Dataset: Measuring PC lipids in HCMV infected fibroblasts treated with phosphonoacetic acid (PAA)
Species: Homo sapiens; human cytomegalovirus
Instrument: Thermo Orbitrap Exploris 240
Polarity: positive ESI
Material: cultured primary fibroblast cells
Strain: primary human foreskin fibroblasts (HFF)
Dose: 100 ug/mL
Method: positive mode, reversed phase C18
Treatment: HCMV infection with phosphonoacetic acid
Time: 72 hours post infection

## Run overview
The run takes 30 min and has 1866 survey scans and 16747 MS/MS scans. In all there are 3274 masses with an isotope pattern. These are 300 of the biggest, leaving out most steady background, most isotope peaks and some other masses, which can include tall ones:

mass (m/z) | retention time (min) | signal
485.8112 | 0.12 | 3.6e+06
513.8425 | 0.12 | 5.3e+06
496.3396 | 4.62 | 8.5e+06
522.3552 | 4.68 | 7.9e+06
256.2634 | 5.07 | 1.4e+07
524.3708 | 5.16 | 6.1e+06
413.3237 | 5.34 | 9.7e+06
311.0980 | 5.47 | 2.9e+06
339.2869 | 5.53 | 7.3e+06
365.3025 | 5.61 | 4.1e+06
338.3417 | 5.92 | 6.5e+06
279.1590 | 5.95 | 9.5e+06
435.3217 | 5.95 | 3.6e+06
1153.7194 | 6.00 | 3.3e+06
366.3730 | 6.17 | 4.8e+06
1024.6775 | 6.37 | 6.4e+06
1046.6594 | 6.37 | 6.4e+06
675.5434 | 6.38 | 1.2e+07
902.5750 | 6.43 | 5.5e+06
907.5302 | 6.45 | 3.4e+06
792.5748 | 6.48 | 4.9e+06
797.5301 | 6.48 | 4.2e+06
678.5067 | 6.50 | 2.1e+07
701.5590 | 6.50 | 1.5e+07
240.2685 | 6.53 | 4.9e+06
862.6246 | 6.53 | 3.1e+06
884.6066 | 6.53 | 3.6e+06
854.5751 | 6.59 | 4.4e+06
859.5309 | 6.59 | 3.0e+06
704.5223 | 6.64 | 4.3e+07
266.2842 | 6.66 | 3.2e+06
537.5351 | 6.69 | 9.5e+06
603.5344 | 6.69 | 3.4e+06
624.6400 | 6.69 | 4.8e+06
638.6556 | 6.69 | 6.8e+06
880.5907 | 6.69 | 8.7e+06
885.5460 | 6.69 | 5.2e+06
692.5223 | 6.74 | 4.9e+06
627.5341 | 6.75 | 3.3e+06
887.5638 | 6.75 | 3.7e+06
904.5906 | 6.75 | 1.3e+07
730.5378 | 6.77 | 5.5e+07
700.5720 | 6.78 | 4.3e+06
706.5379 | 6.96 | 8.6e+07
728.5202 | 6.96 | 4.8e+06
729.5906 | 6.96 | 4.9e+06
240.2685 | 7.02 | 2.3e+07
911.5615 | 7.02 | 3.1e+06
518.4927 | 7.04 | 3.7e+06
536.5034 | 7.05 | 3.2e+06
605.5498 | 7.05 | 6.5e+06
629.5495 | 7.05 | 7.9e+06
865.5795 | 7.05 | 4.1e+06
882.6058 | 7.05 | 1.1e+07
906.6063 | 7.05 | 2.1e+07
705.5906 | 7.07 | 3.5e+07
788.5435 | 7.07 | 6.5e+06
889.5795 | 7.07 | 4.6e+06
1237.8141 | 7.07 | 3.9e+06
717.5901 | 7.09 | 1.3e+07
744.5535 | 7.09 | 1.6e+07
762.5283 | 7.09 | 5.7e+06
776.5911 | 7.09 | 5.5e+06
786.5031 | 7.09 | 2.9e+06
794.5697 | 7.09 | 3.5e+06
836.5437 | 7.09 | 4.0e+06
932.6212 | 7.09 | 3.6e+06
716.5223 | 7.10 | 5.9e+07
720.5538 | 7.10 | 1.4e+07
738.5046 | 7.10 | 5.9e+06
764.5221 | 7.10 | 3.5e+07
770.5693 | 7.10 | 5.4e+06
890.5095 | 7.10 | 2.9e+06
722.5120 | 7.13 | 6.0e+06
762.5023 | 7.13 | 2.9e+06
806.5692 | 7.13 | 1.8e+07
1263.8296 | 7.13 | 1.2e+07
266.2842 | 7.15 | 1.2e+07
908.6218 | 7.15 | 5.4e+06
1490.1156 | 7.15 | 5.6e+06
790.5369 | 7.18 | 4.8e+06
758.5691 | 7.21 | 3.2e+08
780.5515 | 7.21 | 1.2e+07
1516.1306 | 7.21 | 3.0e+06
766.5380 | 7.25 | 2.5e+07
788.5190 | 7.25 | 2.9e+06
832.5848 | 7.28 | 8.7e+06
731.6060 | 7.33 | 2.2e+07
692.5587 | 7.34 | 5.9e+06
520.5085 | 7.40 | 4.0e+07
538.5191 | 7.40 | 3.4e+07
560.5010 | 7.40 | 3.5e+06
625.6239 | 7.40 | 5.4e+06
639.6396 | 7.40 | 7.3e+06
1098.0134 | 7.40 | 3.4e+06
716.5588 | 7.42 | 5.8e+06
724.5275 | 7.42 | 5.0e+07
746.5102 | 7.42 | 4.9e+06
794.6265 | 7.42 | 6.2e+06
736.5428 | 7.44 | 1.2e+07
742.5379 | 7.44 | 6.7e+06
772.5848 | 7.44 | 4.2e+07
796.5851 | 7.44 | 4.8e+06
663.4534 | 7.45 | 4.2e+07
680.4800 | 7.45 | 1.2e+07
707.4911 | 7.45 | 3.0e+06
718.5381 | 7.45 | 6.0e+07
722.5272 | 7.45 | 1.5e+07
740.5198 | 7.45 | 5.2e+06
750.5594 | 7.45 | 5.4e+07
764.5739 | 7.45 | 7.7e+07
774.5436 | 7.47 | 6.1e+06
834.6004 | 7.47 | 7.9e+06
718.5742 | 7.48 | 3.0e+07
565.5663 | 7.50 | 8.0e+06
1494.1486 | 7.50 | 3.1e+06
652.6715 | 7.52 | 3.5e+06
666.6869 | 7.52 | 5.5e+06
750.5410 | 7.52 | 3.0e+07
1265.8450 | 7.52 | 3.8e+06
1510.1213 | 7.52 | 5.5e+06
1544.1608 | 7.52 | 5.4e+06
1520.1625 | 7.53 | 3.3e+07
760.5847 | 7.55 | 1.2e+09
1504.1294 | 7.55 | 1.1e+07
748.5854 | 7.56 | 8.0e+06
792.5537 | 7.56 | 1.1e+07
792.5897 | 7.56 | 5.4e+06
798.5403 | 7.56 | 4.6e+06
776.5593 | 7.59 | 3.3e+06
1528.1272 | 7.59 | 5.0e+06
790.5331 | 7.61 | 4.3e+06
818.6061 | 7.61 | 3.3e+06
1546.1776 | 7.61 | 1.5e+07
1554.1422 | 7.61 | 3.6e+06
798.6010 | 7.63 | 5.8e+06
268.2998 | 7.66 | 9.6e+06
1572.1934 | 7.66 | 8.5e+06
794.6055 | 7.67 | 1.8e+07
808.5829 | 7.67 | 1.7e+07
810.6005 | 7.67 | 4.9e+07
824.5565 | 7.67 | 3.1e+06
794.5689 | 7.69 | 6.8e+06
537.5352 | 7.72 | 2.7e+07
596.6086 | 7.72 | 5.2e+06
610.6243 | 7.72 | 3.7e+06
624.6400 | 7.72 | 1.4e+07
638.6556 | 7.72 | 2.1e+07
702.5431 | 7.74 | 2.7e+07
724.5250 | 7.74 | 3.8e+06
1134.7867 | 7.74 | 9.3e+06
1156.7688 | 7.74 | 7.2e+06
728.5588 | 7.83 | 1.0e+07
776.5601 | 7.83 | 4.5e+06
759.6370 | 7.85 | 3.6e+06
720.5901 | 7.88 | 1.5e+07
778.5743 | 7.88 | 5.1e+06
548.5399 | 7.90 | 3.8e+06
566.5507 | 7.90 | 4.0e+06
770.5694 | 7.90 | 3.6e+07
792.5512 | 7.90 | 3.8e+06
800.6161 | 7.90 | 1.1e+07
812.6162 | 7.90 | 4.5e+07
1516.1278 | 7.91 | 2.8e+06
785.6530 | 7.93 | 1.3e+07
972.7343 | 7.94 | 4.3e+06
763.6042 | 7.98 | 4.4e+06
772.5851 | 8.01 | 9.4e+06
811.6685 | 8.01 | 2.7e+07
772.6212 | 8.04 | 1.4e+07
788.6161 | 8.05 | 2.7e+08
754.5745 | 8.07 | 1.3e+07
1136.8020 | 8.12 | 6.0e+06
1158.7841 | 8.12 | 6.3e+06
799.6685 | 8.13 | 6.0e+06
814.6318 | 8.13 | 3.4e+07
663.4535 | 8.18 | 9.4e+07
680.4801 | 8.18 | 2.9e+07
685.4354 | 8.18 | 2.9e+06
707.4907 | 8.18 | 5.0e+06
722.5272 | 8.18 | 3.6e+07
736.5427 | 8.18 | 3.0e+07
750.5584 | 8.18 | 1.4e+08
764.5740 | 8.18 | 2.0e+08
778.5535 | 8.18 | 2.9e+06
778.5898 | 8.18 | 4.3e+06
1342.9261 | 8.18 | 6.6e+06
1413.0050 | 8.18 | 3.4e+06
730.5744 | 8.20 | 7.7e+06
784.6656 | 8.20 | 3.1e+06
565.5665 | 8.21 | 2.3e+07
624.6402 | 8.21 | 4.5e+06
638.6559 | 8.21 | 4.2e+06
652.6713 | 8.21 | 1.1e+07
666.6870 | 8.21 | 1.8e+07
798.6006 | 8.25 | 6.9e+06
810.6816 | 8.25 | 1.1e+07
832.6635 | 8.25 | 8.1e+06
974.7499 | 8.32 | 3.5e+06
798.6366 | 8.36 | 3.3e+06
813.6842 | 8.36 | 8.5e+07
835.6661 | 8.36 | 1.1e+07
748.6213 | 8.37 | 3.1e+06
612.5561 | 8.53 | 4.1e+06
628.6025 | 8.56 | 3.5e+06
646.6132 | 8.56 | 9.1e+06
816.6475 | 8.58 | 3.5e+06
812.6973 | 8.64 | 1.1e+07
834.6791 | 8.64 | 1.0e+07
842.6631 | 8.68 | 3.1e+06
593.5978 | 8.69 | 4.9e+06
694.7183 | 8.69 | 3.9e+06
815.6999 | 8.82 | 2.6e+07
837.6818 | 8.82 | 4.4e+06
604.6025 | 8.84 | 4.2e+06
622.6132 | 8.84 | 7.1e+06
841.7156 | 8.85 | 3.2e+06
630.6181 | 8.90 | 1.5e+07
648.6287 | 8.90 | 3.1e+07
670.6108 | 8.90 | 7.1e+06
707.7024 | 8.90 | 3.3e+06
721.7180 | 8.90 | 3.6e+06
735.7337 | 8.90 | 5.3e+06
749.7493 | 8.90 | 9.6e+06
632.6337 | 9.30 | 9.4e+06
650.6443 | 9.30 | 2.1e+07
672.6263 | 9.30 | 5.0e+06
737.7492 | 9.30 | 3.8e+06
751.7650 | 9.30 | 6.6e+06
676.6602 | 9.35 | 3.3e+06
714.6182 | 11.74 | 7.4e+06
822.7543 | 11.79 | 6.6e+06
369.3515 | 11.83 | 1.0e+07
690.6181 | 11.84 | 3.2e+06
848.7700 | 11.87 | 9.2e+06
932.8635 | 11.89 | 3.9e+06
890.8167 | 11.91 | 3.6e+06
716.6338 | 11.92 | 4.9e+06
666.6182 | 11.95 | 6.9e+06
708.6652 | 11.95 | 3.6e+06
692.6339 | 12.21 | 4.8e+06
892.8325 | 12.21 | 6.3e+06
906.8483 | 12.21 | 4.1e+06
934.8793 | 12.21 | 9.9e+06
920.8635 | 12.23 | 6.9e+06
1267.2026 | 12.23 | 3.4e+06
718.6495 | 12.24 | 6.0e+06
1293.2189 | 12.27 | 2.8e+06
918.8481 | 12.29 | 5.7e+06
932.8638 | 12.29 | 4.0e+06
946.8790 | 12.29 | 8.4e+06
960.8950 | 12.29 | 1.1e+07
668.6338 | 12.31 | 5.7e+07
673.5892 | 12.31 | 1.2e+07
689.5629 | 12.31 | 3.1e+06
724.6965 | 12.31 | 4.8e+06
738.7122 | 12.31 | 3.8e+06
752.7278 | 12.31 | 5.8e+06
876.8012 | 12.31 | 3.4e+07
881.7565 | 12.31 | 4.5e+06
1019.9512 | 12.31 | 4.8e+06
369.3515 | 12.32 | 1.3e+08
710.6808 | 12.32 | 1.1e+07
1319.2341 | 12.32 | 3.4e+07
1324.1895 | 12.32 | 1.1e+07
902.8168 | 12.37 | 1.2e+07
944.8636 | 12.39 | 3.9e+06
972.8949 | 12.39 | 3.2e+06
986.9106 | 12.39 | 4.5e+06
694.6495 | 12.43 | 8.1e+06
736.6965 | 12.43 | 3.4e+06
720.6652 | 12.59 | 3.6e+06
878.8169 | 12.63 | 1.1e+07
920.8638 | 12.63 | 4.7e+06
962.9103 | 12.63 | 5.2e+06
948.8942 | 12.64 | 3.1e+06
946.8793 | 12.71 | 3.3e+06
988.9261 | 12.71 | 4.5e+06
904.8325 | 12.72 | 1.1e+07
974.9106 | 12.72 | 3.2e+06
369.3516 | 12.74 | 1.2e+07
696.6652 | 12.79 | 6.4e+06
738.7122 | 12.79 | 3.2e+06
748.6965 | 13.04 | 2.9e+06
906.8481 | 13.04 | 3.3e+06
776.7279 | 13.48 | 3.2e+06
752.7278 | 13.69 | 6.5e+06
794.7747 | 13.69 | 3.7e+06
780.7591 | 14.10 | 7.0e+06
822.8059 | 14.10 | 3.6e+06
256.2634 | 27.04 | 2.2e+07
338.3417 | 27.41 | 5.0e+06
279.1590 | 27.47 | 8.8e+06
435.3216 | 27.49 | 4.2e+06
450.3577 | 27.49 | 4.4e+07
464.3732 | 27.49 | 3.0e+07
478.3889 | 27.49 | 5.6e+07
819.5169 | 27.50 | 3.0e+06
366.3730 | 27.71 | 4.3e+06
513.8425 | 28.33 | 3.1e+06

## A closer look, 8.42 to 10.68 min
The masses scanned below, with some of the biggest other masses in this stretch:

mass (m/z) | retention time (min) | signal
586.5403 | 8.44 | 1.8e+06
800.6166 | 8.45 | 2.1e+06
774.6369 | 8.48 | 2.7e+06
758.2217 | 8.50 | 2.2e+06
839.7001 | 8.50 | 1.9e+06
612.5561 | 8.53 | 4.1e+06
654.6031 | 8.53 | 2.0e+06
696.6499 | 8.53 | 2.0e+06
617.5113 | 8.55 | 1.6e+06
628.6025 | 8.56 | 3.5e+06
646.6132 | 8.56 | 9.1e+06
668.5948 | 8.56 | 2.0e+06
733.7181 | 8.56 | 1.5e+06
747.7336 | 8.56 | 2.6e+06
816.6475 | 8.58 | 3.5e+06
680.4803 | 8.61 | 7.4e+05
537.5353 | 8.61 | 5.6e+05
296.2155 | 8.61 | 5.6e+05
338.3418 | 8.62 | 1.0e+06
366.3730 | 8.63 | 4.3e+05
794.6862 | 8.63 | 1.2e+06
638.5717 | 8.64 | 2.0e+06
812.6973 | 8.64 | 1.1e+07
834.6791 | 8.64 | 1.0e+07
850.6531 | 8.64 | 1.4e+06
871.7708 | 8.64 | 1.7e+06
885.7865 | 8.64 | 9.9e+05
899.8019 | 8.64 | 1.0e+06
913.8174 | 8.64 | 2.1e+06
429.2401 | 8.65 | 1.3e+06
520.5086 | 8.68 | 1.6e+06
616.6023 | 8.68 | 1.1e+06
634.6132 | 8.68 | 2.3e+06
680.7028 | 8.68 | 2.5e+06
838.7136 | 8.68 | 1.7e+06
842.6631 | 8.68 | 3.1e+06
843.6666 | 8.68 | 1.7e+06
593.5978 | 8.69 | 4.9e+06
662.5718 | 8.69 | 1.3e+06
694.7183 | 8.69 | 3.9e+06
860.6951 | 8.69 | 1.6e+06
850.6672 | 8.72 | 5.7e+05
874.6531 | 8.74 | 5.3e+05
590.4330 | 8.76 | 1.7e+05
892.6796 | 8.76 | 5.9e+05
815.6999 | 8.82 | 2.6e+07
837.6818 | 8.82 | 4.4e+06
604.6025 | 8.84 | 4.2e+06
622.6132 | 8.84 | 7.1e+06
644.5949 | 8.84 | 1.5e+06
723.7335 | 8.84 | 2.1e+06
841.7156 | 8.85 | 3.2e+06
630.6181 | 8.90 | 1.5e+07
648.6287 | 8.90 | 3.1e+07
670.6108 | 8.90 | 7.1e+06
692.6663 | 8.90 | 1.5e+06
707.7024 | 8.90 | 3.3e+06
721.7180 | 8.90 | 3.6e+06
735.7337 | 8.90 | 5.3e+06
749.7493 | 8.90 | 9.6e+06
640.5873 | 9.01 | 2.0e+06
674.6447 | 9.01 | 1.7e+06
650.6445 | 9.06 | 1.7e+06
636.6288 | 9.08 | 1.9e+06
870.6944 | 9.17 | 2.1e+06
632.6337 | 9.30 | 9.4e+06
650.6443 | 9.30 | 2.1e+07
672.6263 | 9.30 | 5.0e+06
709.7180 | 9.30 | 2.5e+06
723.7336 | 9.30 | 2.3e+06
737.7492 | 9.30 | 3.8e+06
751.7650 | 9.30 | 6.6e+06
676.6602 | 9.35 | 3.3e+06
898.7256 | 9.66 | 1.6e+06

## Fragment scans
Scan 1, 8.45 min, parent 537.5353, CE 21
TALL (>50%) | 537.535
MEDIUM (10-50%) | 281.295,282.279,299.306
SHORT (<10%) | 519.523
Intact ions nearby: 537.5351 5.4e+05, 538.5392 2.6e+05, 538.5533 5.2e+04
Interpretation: The ion is C34H69N2O2+. Class: Fatty Acyls.
Peak formulas, by exact mass:
- m/z 281.295 C18H37N2+
- m/z 282.279 C18H36NO+
- m/z 299.306 C18H39N2O+
- m/z 537.535 C34H69N2O2+ precursor

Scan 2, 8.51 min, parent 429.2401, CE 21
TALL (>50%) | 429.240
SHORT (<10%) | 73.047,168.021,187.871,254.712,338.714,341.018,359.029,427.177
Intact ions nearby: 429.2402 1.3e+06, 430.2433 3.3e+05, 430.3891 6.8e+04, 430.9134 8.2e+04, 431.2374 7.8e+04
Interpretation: Reads as siloxane background ion. This scan alone may not settle the call.

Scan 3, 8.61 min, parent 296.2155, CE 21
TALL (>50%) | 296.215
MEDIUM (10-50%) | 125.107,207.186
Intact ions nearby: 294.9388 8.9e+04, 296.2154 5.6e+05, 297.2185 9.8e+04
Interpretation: Candidate ion formulas, none certain: C16H30N3S+ 0.79. Top candidate: [M+H]+ of C16H29N3S. If C16H30N3S+: fragments: 207.186 C13H23N2+, 125.107 C7H13N2+.

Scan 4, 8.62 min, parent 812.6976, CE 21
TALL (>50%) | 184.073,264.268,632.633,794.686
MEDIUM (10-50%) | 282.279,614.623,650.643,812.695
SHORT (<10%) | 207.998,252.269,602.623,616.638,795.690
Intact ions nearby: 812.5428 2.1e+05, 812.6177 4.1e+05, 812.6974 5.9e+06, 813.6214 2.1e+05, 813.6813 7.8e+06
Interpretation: HexCer 18:1;O2/24:0, C48H93NO8, [M+H]+; hexosylceramide by its class-specific fragments.
Peak formulas, by exact mass:
- m/z 252.269 C17H34N+
- m/z 264.268 C18H34N+
- m/z 282.279 C18H36NO+
- m/z 602.623 C41H80NO+
- m/z 614.623 C42H80NO+
- m/z 616.638 C42H82NO+
- m/z 632.633 C42H82NO2+
- m/z 650.643 C42H84NO3+
- m/z 794.686 C48H92NO7+ (loss of H2O)
- m/z 812.695 C48H94NO8+ precursor

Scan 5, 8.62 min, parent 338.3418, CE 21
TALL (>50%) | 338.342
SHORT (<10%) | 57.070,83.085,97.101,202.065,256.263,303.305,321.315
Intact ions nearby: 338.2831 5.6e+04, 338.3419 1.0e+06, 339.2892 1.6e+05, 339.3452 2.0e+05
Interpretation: Likely formula C22H43NO ([M+H]+, ion C22H44NO+).
Chance of each structure for C22H43NO [M+H]+:
- N-cyclohexylhexadecanamide, CCCCCCCCCCCCCCCC(=O)NC1CCCCC1: 11%
- something else: 89%
Peak formulas, by exact mass:
- m/z 57.070 C4H9+
- m/z 83.085 C6H11+
- m/z 97.101 C7H13+
- m/z 256.263 C16H34NO+ (loss of C6H10)
- m/z 303.305 C22H39+ (loss of H2O + NH3)
- m/z 321.315 C22H41O+ (loss of NH3)
- m/z 338.342 C22H44NO+ precursor

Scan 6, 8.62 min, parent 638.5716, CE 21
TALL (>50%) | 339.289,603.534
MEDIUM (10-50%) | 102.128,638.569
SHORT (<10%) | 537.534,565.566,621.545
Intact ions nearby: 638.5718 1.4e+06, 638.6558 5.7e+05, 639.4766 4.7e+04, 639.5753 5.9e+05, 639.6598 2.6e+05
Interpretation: The ion is C39H76NO5+. Class: Glycerolipids.
Peak formulas, by exact mass:
- m/z 339.289 C21H39O3+
- m/z 603.534 C39H71O4+ (loss of H2O + NH3)
- m/z 621.545 C39H73O5+ (loss of NH3)
- m/z 638.569 C39H76NO5+ precursor

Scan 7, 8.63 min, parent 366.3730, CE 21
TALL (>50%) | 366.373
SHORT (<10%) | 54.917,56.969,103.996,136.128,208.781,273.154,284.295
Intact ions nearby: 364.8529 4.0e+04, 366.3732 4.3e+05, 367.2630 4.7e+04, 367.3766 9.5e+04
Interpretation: Ion formula probably C24H48NO+.
Chance of each structure for C24H47NO [M+H]+:
- N-cyclohexyloctadecanamide, CCCCCCCCCCCCCCCCCC(=O)NC1CCCCC1: 12%
- something else: 88%
Peak formulas, by exact mass:
- m/z 284.295 C18H38NO+ (loss of C6H10)
- m/z 366.373 C24H48NO+ precursor

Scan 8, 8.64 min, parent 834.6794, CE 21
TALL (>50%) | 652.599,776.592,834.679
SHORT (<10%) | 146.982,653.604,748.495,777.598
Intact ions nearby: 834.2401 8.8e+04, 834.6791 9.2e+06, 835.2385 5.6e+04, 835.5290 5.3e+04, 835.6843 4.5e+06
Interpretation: Elutes with scan 4, and the two masses fit one molecule, C48H93NO8, as [M+H]+ there and [M+Na]+ here. So this ion is probably C48H93NNaO8+.

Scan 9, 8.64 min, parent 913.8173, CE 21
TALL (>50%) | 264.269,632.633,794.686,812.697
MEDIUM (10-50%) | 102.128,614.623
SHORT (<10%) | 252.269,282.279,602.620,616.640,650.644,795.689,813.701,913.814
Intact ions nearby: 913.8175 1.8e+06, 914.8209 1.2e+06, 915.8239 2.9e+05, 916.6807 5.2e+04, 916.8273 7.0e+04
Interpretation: Ion formula probably C54H109N2O8+.
Peak formulas, by exact mass:
- m/z 102.128 C6H16N+
- m/z 252.269 C17H34N+
- m/z 264.269 C18H34N+
- m/z 282.279 C18H36NO+
- m/z 616.640 C42H82NO+
- m/z 632.633 C42H82NO2+
- m/z 650.644 C42H84NO3+
- m/z 812.697 C48H94NO8+
- m/z 913.814 C54H109N2O8+ precursor

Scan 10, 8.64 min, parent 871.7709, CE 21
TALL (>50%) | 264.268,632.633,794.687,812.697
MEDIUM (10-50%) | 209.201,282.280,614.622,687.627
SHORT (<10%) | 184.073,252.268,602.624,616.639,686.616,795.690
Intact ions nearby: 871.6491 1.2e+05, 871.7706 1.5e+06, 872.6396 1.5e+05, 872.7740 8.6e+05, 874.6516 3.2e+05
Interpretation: [M+NH4]+ of HexCer 45:1;O2, C51H99NO8.
Peak formulas, by exact mass:
- m/z 209.201 C13H25N2+
- m/z 252.268 C17H34N+
- m/z 264.268 C18H34N+
- m/z 282.280 C18H36NO+
- m/z 602.624 C41H80NO+
- m/z 616.639 C42H82NO+
- m/z 632.633 C42H82NO2+
- m/z 794.687 C48H92NO7+
- m/z 812.697 C48H94NO8+ (loss of C3H9N)

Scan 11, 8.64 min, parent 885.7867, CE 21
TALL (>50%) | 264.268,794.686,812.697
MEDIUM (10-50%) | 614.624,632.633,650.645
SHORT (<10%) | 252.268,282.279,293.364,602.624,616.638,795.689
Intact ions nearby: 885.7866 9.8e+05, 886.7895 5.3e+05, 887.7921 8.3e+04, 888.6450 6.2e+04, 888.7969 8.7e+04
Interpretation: The ion is C52H105N2O8+.
Peak formulas, by exact mass:
- m/z 252.268 C17H34N+
- m/z 264.268 C18H34N+
- m/z 282.279 C18H36NO+
- m/z 602.624 C41H80NO+
- m/z 616.638 C42H82NO+
- m/z 632.633 C42H82NO2+
- m/z 650.645 C42H84NO3+
- m/z 812.697 C48H94NO8+ (loss of C4H11N)

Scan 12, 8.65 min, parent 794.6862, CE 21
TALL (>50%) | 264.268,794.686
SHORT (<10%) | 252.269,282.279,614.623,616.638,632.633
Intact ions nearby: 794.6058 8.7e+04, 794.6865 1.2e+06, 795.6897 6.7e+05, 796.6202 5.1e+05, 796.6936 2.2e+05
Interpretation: Comes out with scan 4, and together they fit one molecule, C48H93NO8, as [M+H]+ there and [M+H-H2O]+ here. That would make the ion C48H92NO7+.
Peak formulas, by exact mass:
- m/z 252.269 C17H34N+
- m/z 264.268 C18H34N+
- m/z 282.279 C18H36NO+
- m/z 614.623 C42H80NO+
- m/z 616.638 C42H82NO+
- m/z 632.633 C42H82NO2+
- m/z 794.686 C48H92NO7+ precursor

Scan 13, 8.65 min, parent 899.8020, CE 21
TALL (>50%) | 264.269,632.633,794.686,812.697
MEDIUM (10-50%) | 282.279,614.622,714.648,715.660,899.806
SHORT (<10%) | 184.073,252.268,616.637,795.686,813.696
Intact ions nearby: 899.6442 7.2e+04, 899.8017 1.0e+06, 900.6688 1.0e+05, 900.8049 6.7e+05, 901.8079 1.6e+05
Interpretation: Tentatively the lipid HexCer 47:1;O2 (C53H103NO8, [M+NH4]+).
Peak formulas, by exact mass:
- m/z 252.268 C17H34N+
- m/z 264.269 C18H34N+
- m/z 282.279 C18H36NO+
- m/z 632.633 C42H82NO2+
- m/z 812.697 C48H94NO8+ (loss of C5H13N)
- m/z 899.806 C53H107N2O8+ precursor

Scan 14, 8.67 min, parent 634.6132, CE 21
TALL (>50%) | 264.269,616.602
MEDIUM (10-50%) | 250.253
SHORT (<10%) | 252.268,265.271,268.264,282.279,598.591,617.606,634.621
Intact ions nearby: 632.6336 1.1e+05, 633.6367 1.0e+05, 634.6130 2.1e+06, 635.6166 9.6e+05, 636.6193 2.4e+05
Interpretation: Level 3: Cer 41:2;O2 | C41H79NO3 | [M+H]+. Sum composition; the individual chains are not resolved.
Peak formulas, by exact mass:
- m/z 250.253 C17H32N+
- m/z 252.268 C17H34N+
- m/z 264.269 C18H34N+
- m/z 268.264 C17H34NO+
- m/z 282.279 C18H36NO+
- m/z 598.591 C41H76NO+ (loss of 2 H2O)
- m/z 616.602 C41H78NO2+ (loss of H2O)

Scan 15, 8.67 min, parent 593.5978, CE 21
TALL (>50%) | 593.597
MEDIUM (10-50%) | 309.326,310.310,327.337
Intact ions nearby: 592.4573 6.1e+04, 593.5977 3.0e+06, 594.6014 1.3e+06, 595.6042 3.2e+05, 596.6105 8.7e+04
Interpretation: The ion is C38H77N2O2+. Class: Fatty Acyls.
Peak formulas, by exact mass:
- m/z 309.326 C20H41N2+
- m/z 310.310 C20H40NO+
- m/z 327.337 C20H43N2O+
- m/z 593.597 C38H77N2O2+ precursor

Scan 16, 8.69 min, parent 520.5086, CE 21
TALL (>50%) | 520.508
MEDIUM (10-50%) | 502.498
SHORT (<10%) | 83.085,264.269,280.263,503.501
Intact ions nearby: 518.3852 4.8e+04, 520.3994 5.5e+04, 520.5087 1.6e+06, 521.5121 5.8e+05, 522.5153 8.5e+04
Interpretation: The ion is C34H66NO2+.
Peak formulas, by exact mass:
- m/z 83.085 C6H11+
- m/z 264.269 C18H34N+
- m/z 280.263 C18H34NO+
- m/z 502.498 C34H64NO+ (loss of H2O)
- m/z 520.508 C34H66NO2+ precursor

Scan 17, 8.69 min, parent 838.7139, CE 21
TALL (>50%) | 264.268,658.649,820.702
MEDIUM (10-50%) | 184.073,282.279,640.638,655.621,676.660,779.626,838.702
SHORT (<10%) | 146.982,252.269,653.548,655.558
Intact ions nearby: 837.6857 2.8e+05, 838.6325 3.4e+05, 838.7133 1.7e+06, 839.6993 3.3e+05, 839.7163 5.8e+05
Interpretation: Lipid: HexCer 18:1;O2/26:1 (C50H95NO8, [M+H]+).
Peak formulas, by exact mass:
- m/z 252.269 C17H34N+
- m/z 264.268 C18H34N+
- m/z 282.279 C18H36NO+
- m/z 640.638 C44H82NO+
- m/z 658.649 C44H84NO2+
- m/z 676.660 C44H86NO3+
- m/z 820.702 C50H94NO7+ (loss of H2O)

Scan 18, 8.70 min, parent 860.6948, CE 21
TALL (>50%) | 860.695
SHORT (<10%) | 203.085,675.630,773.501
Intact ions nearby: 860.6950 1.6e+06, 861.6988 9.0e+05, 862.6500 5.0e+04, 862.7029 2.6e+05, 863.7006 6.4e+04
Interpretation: Comes out with scan 17, and the two masses fit one molecule, C50H95NO8, as [M+H]+ there and [M+Na]+ here. [M+Na]+ of HexCer 44:2;O2, C50H95NO8. Another ion of the same compound would help confirm this.
Peak formulas, by exact mass:
- m/z 203.085 C16H11+
- m/z 675.630 C44H83O4+
- m/z 860.695 C50H95NNaO8+ precursor

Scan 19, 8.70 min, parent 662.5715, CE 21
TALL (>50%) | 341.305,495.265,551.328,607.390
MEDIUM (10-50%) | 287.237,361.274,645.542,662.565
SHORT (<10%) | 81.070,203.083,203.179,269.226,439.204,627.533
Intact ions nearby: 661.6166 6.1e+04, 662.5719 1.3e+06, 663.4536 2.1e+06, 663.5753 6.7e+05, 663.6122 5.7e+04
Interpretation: The fragments point to diacylglycerol: DG 18:0_20:4, C41H72O5, [M+NH4]+.
Peak formulas, by exact mass:
- m/z 81.070 C6H9+
- m/z 203.179 C15H23+
- m/z 269.226 C20H29+
- m/z 287.237 C20H31O+
- m/z 341.305 C21H41O3+
- m/z 361.274 C23H37O3+
- m/z 627.533 C41H71O4+ (loss of H2O + NH3)
- m/z 662.565 C41H76NO5+ precursor

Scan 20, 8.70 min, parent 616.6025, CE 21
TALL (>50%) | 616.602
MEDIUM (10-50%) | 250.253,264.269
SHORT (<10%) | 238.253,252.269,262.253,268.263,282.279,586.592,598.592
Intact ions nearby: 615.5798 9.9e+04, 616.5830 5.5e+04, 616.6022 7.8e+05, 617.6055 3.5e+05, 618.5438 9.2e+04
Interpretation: Elutes with scan 14, and the two masses fit one molecule, C41H79NO3, as [M+H]+ there and [M+H-H2O]+ here. That would make the ion C41H78NO2+.
Peak formulas, by exact mass:
- m/z 238.253 C16H32N+
- m/z 250.253 C17H32N+
- m/z 252.269 C17H34N+
- m/z 262.253 C18H32N+
- m/z 264.269 C18H34N+
- m/z 268.263 C17H34NO+
- m/z 282.279 C18H36NO+
- m/z 586.592 C40H76NO+ (loss of CH2O)
- m/z 598.592 C41H76NO+ (loss of H2O)
- m/z 616.602 C41H78NO2+ precursor

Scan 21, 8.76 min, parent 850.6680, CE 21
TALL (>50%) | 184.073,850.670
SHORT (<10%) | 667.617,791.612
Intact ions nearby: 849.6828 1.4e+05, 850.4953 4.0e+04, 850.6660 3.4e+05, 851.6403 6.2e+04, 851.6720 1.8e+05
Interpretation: ether phosphatidylcholine; PC O-42:5; C50H92NO7P; [M+H]+.
Peak formulas, by exact mass:
- m/z 184.073 C5H15NO4P+
- m/z 850.670 C50H93NO7P+ precursor

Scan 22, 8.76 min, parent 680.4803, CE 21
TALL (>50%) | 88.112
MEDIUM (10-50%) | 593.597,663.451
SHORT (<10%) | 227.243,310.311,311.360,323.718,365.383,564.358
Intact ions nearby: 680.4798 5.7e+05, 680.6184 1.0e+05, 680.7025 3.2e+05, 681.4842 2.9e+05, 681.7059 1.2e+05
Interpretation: The ion is C42H67NO4P+. Another ion of the same compound would help confirm this.
Peak formulas, by exact mass:
- m/z 310.311 C20H40NO+

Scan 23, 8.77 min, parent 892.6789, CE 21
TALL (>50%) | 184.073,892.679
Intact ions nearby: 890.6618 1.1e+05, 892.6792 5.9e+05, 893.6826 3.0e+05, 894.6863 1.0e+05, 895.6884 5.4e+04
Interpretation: PC 44:5, C52H94NO8P, [M+H]+; phosphatidylcholine by its class-specific fragments.
Peak formulas, by exact mass:
- m/z 184.073 C5H15NO4P+
- m/z 892.679 C52H95NO8P+ precursor

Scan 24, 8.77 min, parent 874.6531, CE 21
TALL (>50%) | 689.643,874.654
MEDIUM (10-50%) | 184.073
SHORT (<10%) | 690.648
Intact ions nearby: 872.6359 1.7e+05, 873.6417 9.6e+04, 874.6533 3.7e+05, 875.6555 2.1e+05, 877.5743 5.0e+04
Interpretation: [M+H]+ of PS 42:1, C48H92NO10P (rule-based lipid annotation).
Peak formulas, by exact mass:
- m/z 689.643 C45H85O4+
- m/z 874.654 C48H93NO10P+ precursor

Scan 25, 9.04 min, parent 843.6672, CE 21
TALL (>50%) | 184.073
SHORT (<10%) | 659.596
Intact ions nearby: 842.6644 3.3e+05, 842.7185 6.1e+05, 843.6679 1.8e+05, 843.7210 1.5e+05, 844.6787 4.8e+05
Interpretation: [M+H]+ of PC 40:2, C48H92NO8P. What was isolated is the M+1 isotope of that ion.

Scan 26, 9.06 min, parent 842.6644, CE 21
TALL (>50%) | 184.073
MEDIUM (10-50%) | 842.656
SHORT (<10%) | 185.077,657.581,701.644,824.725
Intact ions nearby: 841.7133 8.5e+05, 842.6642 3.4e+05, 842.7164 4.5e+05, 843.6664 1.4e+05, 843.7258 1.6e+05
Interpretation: The ion is C48H93NO8P+. Class: Glycerophospholipids.
Peak formulas, by exact mass:
- m/z 184.073 C5H15NO4P+
- m/z 657.581 C43H77O4+
- m/z 701.644 C46H85O4+
- m/z 842.656 C48H93NO8P+ precursor

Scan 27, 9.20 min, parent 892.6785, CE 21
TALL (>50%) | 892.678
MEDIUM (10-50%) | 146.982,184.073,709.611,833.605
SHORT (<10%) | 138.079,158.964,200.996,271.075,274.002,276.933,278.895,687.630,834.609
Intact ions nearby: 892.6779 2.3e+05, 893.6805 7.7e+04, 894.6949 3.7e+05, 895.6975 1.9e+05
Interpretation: Likely formula C50H96NO8P ([M+Na]+, ion C50H96NNaO8P+). Class: Glycerophospholipids.
Peak formulas, by exact mass:
- m/z 146.982 C2H5NaO4P+
- m/z 687.630 C45H83O4+
- m/z 833.605 C47H87NaO8P+ (loss of C3H9N)
- m/z 892.678 C50H96NNaO8P+ precursor

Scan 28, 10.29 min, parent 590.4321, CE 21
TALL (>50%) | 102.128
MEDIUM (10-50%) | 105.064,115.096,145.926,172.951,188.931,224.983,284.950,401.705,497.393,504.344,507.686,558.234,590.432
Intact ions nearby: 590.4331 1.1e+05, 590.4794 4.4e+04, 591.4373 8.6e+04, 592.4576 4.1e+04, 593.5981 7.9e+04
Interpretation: Unknown.

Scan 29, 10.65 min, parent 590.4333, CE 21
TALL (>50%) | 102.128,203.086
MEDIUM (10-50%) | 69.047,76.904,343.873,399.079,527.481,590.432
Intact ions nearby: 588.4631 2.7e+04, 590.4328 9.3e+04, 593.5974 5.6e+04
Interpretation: Candidate ion formulas, none certain: C35H61NO4P+ 0.14.

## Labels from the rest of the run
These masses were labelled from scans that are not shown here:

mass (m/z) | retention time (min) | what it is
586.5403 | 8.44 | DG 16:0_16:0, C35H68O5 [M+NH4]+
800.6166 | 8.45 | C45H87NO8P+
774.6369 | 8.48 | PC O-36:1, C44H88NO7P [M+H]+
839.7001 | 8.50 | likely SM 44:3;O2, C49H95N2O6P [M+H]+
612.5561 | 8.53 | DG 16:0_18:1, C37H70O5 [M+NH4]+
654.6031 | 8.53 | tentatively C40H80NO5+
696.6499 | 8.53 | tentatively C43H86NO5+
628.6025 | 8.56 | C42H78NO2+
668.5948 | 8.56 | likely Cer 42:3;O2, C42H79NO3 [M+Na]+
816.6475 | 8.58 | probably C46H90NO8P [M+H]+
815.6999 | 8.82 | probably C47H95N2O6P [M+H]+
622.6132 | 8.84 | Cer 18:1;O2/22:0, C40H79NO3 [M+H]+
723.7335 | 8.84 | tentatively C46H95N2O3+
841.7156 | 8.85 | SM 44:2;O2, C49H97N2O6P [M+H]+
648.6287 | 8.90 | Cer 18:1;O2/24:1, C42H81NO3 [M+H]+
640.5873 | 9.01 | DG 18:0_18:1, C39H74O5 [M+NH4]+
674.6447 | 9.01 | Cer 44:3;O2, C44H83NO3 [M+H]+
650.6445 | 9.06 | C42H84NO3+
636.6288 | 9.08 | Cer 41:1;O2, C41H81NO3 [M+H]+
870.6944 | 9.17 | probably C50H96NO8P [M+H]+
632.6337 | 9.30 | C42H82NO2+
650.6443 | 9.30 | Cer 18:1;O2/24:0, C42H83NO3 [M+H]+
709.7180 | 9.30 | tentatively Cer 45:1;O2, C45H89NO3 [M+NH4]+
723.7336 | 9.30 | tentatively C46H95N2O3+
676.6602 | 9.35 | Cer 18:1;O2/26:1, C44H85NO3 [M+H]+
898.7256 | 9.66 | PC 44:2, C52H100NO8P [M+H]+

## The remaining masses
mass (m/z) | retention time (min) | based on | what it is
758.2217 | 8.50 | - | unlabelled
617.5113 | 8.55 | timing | probably [M+Na]+ of the molecule that gives 612.5561 (DG 16:0_18:1)
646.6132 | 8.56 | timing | probably [M+H]+ of the molecule that gives 668.5948 (likely Cer 42:3;O2)
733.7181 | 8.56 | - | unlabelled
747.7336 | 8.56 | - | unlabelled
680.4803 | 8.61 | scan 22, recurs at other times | probably C42H67NO4P+ (perhaps background, or a peak's tail)
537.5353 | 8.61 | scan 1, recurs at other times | C34H69N2O2+ (perhaps background, or a peak's tail)
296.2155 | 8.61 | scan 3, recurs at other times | unlabelled (perhaps background, or a peak's tail)
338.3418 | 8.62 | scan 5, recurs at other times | probably C22H43NO [M+H]+ (perhaps background, or a peak's tail)
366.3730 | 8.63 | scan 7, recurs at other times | tentatively C24H48NO+ (perhaps background, or a peak's tail)
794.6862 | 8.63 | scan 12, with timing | probably [M+H-H2O]+ of the molecule that gives 812.6973 (HexCer 18:1;O2/24:0)
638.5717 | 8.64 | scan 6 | C39H76NO5+
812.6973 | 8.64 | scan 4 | HexCer 18:1;O2/24:0, C48H93NO8 [M+H]+
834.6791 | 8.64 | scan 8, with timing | probably [M+Na]+ of the molecule that gives 812.6973 (HexCer 18:1;O2/24:0)
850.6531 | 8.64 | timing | probably [M+K]+ of the molecule that gives 812.6973 (HexCer 18:1;O2/24:0)
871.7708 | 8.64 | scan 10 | HexCer 45:1;O2, C51H99NO8 [M+NH4]+
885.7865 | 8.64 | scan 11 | C52H105N2O8+
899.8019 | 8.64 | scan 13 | tentatively HexCer 47:1;O2, C53H103NO8 [M+NH4]+
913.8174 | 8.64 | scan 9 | tentatively C54H109N2O8+
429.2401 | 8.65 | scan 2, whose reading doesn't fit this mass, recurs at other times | unlabelled (perhaps background, or a peak's tail)
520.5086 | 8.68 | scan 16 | C34H66NO2+
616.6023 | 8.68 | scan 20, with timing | probably [M+H-H2O]+ of the molecule that gives 634.6132 (Cer 41:2;O2)
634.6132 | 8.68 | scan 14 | Cer 41:2;O2, C41H79NO3 [M+H]+
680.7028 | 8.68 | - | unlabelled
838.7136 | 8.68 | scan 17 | HexCer 18:1;O2/26:1, C50H95NO8 [M+H]+
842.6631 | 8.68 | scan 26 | C48H93NO8P+
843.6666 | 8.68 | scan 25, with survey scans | probably an isotope peak of 842.6631
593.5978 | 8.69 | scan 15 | C38H77N2O2+
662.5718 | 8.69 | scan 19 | DG 18:0_20:4, C41H72O5 [M+NH4]+
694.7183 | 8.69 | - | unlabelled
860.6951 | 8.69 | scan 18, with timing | probably [M+Na]+ of the molecule that gives 838.7136 (HexCer 18:1;O2/26:1)
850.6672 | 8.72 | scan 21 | PC O-42:5, C50H92NO7P [M+H]+
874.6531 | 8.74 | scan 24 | PS 42:1, C48H92NO10P [M+H]+
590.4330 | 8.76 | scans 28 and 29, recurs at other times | unlabelled (perhaps background, or a peak's tail)
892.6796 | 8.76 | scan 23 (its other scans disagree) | PC 44:5, C52H94NO8P [M+H]+
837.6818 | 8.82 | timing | probably [M+Na]+ of the molecule that gives 815.6999 (C47H95N2O6P)
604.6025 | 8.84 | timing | probably [M+H-H2O]+ of the molecule that gives 622.6132 (Cer 18:1;O2/22:0)
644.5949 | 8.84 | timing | probably [M+Na]+ of the molecule that gives 622.6132 (Cer 18:1;O2/22:0)
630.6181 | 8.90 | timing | probably [M+H-H2O]+ of the molecule that gives 648.6287 (Cer 18:1;O2/24:1)
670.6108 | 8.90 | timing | probably [M+Na]+ of the molecule that gives 648.6287 (Cer 18:1;O2/24:1)
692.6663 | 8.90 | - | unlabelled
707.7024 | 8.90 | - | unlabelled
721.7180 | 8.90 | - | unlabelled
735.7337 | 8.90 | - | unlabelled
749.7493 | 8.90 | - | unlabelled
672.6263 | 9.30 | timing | probably [M+Na]+ of the molecule that gives 650.6443 (Cer 18:1;O2/24:0)
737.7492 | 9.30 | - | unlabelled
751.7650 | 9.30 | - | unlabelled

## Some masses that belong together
- At 8.53 min, 2 masses probably come from one molecule, DG 16:0_18:1 (C37H70O5): 612.5561 [M+NH4]+ and 617.5113 [M+Na]+.
- At 8.56 min, 2 masses probably come from one molecule, likely Cer 42:3;O2 (C42H79NO3): 668.5948 [M+Na]+ and 646.6132 [M+H]+.
- At 8.64 min, 4 masses probably come from one molecule, HexCer 18:1;O2/24:0 (C48H93NO8): 812.6973 [M+H]+, 834.6791 [M+Na]+, 850.6531 [M+K]+ and 794.6862 [M+H-H2O]+.
- At 8.68 min, 2 masses probably come from one molecule, Cer 41:2;O2 (C41H79NO3): 634.6132 [M+H]+ and 616.6023 [M+H-H2O]+.
- At 8.68 min, 2 masses probably come from one molecule, HexCer 18:1;O2/26:1 (C50H95NO8): 838.7136 [M+H]+ and 860.6951 [M+Na]+.
- At 8.82 min, 2 masses probably come from one molecule, C47H95N2O6P: 815.6999 [M+H]+ and 837.6818 [M+Na]+.
- At 8.84 min, 3 masses probably come from one molecule, Cer 18:1;O2/22:0 (C40H79NO3): 622.6132 [M+H]+, 644.5949 [M+Na]+ and 604.6025 [M+H-H2O]+.
- At 8.90 min, 3 masses probably come from one molecule, Cer 18:1;O2/24:1 (C42H81NO3): 648.6287 [M+H]+, 670.6108 [M+Na]+ and 630.6181 [M+H-H2O]+.
- At 9.30 min, 2 masses probably come from one molecule, Cer 18:1;O2/24:0 (C42H83NO3): 650.6443 [M+H]+ and 672.6263 [M+Na]+.